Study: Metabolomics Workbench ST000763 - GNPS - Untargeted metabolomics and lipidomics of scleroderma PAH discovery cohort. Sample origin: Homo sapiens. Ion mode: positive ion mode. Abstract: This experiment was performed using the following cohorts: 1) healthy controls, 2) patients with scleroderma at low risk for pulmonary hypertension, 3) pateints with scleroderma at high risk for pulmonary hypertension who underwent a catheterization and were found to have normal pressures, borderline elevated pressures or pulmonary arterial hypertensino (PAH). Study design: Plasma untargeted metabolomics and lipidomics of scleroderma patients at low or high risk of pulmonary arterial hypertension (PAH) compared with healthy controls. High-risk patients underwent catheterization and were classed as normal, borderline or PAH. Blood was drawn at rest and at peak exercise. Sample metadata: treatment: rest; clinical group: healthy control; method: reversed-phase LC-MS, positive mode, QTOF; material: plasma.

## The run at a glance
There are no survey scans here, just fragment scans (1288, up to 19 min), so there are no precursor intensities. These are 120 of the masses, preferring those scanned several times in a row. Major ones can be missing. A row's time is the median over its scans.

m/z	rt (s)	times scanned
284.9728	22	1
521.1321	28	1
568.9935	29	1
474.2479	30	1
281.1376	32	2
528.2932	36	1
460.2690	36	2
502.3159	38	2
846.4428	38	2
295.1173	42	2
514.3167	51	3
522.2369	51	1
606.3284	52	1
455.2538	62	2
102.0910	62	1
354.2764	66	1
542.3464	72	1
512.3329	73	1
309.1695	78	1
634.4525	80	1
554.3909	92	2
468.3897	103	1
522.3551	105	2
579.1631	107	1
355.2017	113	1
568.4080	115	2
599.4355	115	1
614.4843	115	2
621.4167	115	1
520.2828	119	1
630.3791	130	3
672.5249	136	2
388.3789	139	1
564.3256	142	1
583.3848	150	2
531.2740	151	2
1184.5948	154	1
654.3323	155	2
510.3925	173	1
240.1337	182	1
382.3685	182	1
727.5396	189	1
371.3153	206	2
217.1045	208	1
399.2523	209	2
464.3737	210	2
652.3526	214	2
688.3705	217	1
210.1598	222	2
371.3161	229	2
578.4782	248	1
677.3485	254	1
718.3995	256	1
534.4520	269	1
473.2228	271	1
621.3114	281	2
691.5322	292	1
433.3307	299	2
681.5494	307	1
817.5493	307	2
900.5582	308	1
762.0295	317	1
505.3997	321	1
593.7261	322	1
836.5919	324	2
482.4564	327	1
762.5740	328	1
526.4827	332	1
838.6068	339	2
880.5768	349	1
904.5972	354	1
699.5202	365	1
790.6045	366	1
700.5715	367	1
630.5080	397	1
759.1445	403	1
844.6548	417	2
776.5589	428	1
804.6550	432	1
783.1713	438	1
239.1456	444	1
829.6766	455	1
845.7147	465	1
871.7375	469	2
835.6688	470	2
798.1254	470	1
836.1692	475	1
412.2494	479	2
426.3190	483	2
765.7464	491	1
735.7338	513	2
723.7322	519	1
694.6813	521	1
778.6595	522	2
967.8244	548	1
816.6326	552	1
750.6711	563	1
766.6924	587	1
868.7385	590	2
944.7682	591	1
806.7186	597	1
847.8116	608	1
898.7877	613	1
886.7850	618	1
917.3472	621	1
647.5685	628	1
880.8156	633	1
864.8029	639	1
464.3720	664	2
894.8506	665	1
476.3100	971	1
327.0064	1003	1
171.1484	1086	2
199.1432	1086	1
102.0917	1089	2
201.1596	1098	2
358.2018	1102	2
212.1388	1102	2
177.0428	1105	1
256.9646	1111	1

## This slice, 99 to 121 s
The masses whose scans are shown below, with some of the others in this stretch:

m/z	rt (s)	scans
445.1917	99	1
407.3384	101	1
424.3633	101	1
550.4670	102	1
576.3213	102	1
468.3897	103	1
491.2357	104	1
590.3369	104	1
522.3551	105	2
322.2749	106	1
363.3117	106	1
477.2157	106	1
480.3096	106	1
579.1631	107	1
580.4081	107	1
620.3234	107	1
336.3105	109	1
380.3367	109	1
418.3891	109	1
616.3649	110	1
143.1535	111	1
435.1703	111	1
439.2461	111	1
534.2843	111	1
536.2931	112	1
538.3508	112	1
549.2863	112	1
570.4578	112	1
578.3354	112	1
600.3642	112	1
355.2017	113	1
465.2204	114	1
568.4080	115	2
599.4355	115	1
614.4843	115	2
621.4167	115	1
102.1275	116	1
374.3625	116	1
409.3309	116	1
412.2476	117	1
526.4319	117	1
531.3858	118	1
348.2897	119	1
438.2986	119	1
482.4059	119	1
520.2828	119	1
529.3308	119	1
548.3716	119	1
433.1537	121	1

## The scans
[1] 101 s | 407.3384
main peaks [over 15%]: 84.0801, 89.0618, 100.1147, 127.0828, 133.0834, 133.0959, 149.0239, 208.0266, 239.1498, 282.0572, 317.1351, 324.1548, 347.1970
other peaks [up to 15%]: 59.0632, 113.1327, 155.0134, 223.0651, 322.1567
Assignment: By mass alone: 113.1327 C8H17+, 84.0801 C5H10N+. Possible markers: 84.0801 (lysine or pipecolate immonium). No formula scored well. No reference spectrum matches.

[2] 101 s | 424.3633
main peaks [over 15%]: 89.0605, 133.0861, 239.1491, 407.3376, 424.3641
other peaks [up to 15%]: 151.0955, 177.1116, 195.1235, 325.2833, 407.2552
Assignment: [M+NH4]+ of C22H46O6; probably Laureth-5, CCCCCCCCCCCCOCCOCCOCCOCCOCCO or a near isomer. Estimated probability 0.78. Class: Organooxygen compounds.
Peak formulas, by exact mass:
  239.1491 C10H23O6+
  407.3376 C22H47O6+ (NH3 lost)
  424.3641 C22H50NO6+ (precursor)

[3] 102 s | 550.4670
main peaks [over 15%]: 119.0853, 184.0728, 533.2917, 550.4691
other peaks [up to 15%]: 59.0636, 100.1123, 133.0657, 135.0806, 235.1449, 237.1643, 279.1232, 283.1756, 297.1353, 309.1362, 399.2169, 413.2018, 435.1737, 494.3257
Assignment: By mass alone: 119.0853 C9H11+, 100.1123 C6H14N+. No formula scored well. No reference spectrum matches.

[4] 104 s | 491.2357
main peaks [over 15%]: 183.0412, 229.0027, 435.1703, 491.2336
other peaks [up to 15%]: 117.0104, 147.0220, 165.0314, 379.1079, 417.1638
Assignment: Tentative composition C23H41O7P2+. Estimated probability 0.59. Class: Benzene and substituted derivatives.
Peak formulas, by exact mass:
  165.0314 C5H10O4P+
  229.0027 C5H11O6P2+
  379.1079 C15H25O7P2+
  435.1703 C19H33O7P2+ (C4H8 lost)
  491.2336 C23H41O7P2+ (precursor)

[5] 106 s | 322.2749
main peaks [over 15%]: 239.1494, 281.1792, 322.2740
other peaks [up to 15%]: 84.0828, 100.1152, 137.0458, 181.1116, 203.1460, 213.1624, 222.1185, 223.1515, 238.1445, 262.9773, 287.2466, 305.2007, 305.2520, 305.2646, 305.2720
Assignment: C20H36NO2+; most likely C20H35NO2 as [M+H]+. No structure assigned.

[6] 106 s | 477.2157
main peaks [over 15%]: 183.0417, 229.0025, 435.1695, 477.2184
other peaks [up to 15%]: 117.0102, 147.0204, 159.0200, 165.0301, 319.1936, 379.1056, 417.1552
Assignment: Tentative composition C22H39O7P2+. Estimated probability 0.74.
Peak formulas, by exact mass:
  147.0204 C5H8O3P+
  229.0025 C5H11O6P2+
  379.1056 C15H25O7P2+ (C7H14 lost)
  435.1695 C19H33O7P2+ (C3H6 lost)
  477.2184 C22H39O7P2+ (precursor)

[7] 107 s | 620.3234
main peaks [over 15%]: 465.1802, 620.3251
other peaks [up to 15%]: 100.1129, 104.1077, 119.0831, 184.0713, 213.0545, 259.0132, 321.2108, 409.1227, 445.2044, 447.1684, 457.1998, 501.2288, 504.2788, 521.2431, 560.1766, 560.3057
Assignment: Neutral losses: C2H4O2 to 560.3057. By mass alone: 104.1077 C5H14NO+, 100.1129 C6H14N+. No formula scored well. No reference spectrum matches.

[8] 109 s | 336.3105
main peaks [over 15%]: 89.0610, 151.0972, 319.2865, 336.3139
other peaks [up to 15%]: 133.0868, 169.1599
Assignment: [M+NH4]+ of C18H38O4; probably Triethylene Glycol Monododecyl Ether, CCCCCCCCCCCCOCCOCCOCCO or a near isomer. Estimated probability 0.80. Class: Organooxygen compounds.
Peak formulas, by exact mass:
  151.0972 C6H15O4+
  319.2865 C18H39O4+ (NH3 lost)
  336.3139 C18H42NO4+ (precursor)

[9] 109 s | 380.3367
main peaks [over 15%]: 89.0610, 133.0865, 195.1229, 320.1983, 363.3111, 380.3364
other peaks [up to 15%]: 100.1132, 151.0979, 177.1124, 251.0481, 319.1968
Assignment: [M+NH4]+ of C20H42O5; probably 3,6,9,12-Tetraoxatetracosan-1-ol, CCCCCCCCCCCCOCCOCCOCCOCCO or a near isomer. Estimated probability 0.76. Class: Organooxygen compounds.
Peak formulas, by exact mass:
  151.0979 C6H15O4+
  195.1229 C8H19O5+
  363.3111 C20H43O5+ (NH3 lost)
  380.3364 C20H46NO5+ (precursor)

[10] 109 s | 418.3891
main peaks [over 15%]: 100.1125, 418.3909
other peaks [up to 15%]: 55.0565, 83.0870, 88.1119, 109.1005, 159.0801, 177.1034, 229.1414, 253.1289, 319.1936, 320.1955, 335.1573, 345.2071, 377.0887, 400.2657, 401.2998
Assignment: By mass alone: 100.1125 C6H14N+. Formula candidates: C24H52NO4+ 0.26. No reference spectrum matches.

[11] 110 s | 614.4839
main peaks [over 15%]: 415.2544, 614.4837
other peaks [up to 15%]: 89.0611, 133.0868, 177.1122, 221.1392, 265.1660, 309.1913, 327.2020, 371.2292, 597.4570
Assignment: C31H68NO10+; most likely C31H64O10 as [M+NH4]+. No structure assigned. Estimated probability 0.85.
Chance of each structure for C31H64O10 [M+NH4]+:
  0.05 CCCCCCCCCCCCCOCCOCCOCCOCCOCCOCCOCCOCCOCCO
  0.05 CCCCCCCC(CCCCC)OCCOCCOCCOCCOCCOCCOCCOCCOCCO
  0.03 CCCCCCCCCCCC(C)OCCOCCOCCOCCOCCOCCOCCOCCOCCO (in silico)
  0.87 none of these
Peak formulas, by exact mass:
  133.0868 C6H13O3+
  177.1122 C8H17O4+
  221.1392 C10H21O5+
  371.2292 C16H35O9+
  415.2544 C18H39O10+
  597.4570 C31H65O10+ (NH3 lost)
  614.4837 C31H68NO10+ (precursor)

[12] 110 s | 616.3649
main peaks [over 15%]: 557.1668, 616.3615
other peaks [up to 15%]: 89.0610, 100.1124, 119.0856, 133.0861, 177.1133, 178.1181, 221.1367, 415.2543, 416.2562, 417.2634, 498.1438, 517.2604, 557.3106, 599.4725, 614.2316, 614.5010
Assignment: By mass alone: 119.0856 C9H11+, 100.1124 C6H14N+, 89.0610 C4H9O2+. No formula scored well. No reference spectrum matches.

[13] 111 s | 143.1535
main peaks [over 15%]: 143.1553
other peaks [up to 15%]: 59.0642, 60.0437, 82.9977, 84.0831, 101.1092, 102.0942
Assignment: Tentative composition C8H19N2+. This spectrum alone may not be enough to confirm it.

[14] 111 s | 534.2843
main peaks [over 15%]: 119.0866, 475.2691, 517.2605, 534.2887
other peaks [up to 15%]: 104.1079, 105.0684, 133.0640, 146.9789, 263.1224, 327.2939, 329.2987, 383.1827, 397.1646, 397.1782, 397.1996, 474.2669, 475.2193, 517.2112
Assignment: Neutral losses: NH3 to 517.2605, C2H4O2 to 474.2669. By mass alone: 119.0866 C9H11+. No formula scored well. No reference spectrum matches.

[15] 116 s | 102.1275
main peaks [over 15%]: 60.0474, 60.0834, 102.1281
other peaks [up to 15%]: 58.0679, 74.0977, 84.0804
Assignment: Tentative composition C6H16N+.

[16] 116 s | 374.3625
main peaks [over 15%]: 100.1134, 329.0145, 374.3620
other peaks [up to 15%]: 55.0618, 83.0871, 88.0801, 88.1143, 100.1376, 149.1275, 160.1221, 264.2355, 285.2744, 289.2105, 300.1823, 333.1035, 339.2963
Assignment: Tentative composition C22H48NO3+. A better scan would help confirm this. Estimated probability 0.87.
Chance of each structure for C22H44O3 [M+NH4]+:
  0.10 Methyl 21-hydroxyheneicosanoate, COC(=O)CCCCCCCCCCCCCCCCCCCCO
  0.06 22-hydroxydocosanoate, O=C(O)CCCCCCCCCCCCCCCCCCCCCO
  0.84 none of these
Peak formulas, by exact mass:
  100.1134 C6H14N+
  374.3620 C22H48NO3+ (precursor)

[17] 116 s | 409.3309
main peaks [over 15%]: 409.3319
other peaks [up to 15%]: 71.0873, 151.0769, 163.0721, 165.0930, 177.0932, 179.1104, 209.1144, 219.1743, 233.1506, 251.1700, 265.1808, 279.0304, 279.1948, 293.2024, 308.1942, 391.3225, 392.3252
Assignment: Tentative composition C25H45O4+. A better scan would help confirm this.

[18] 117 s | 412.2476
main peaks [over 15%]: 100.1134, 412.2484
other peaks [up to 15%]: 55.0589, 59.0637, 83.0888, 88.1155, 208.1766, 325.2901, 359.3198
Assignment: By mass alone: 100.1134 C6H14N+. Formula candidates: C25H34NO4+ 0.18. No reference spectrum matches.

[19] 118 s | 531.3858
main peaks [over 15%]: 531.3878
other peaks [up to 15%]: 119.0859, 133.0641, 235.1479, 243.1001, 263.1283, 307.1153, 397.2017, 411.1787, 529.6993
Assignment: C27H56NaO8+; most likely C27H56O8 as [M+Na]+. No structure assigned. Estimated probability 0.86. Class: Organooxygen compounds. Another ion of the same compound would help confirm this.
Peak formulas, by exact mass:
  119.0859 C9H11+
  133.0641 C9H9O+
  531.3878 C27H56NaO8+ (precursor)

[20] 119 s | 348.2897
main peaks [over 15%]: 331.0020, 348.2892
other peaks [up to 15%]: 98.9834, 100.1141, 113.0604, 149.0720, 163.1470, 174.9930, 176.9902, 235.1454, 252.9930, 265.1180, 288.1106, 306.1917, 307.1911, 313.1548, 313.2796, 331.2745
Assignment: The ion is C22H38NO2+. A better scan would help confirm this.

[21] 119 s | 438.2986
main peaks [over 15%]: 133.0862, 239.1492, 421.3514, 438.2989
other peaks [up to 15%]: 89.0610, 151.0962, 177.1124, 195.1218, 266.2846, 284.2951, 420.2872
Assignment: Tentative composition C21H45NO6P+.

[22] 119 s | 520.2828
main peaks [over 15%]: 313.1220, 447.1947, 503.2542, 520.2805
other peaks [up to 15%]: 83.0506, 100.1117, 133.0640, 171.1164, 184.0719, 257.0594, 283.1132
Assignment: By mass alone: 100.1117 C6H14N+. Formula candidates: C30H38N3O5+ 0.14. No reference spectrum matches.

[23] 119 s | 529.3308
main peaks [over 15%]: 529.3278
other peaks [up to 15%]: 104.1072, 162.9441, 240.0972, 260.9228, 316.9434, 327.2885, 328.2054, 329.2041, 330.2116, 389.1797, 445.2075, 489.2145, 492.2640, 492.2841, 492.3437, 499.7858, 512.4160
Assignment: By mass alone: 104.1072 C5H14NO+. Possible markers: 104.1072 (choline). No formula scored well. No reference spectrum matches.

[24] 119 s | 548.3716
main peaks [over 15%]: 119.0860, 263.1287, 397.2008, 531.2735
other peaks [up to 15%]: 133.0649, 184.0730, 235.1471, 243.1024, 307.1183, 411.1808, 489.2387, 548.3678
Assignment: The ion is C28H55NO7P+. Much of the strong signal is not assigned to this ion.

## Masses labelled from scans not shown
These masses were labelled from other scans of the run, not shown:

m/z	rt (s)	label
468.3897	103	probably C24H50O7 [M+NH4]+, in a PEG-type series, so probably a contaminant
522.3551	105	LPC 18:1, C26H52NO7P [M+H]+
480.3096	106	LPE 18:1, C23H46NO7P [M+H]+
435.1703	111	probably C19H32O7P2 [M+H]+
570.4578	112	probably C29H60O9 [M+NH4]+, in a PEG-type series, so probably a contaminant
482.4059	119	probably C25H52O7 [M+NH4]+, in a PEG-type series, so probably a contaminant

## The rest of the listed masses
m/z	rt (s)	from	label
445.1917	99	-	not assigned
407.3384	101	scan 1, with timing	probably [M+H]+ of the molecule that gives 424.3633 (likely Laureth-5 or an isomer), usually a lab contaminant
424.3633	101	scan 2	likely Laureth-5 or an isomer, C22H46O6 [M+NH4]+, usually a lab contaminant
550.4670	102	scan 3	not assigned
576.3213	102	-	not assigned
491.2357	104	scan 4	tentatively C23H41O7P2+
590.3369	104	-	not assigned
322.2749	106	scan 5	probably C20H35NO2 [M+H]+
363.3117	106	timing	probably [M+H]+ of the molecule that gives 380.3367 (likely 3,6,9,12-Tetraoxatetracosan-1-ol or an isomer), usually a lab contaminant
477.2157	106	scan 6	tentatively C22H39O7P2+
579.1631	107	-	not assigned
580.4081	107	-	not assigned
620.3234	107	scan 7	not assigned
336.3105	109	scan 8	likely Triethylene Glycol Monododecyl Ether or an isomer, C18H38O4 [M+NH4]+, usually a lab contaminant
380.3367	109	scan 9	likely 3,6,9,12-Tetraoxatetracosan-1-ol or an isomer, C20H42O5 [M+NH4]+, usually a lab contaminant
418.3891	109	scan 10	not assigned
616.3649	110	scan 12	not assigned
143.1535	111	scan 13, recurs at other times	tentatively C8H19N2+ (perhaps background, or a peak's tail)
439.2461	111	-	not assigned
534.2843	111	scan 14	not assigned
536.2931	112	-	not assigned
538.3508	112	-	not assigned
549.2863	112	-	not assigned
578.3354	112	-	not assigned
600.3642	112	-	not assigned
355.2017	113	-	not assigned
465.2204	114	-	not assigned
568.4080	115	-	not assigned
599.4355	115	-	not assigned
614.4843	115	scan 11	probably C31H64O10 [M+NH4]+, in a PEG-type series, so probably a contaminant
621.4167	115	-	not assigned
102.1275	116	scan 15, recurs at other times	tentatively C6H16N+ (perhaps background, or a peak's tail)
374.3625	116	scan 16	tentatively C22H48NO3+
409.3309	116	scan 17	tentatively C25H45O4+
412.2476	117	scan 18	not assigned
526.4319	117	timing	probably [M+NH4]+ of the molecule that gives 531.3858 (C27H56O8)
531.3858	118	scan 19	probably C27H56O8 [M+Na]+
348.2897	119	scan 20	probably C22H38NO2+
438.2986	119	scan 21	tentatively C21H45NO6P+
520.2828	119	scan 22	not assigned
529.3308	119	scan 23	not assigned
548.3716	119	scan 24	probably C28H55NO7P+ (the spectrum may be mixed)
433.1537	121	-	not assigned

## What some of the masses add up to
- At 101 s, 2 masses probably come from one molecule, likely Laureth-5 or an isomer (C22H46O6), usually a lab contaminant: 424.3633 [M+NH4]+ and 407.3384 [M+H]+.
- At 109 s, 2 masses probably come from one molecule, likely 3,6,9,12-Tetraoxatetracosan-1-ol or an isomer (C20H42O5), usually a lab contaminant: 380.3367 [M+NH4]+ and 363.3117 [M+H]+.
- At 118 s, 2 masses probably come from one molecule, C27H56O8: 531.3858 [M+Na]+ and 526.4319 [M+NH4]+.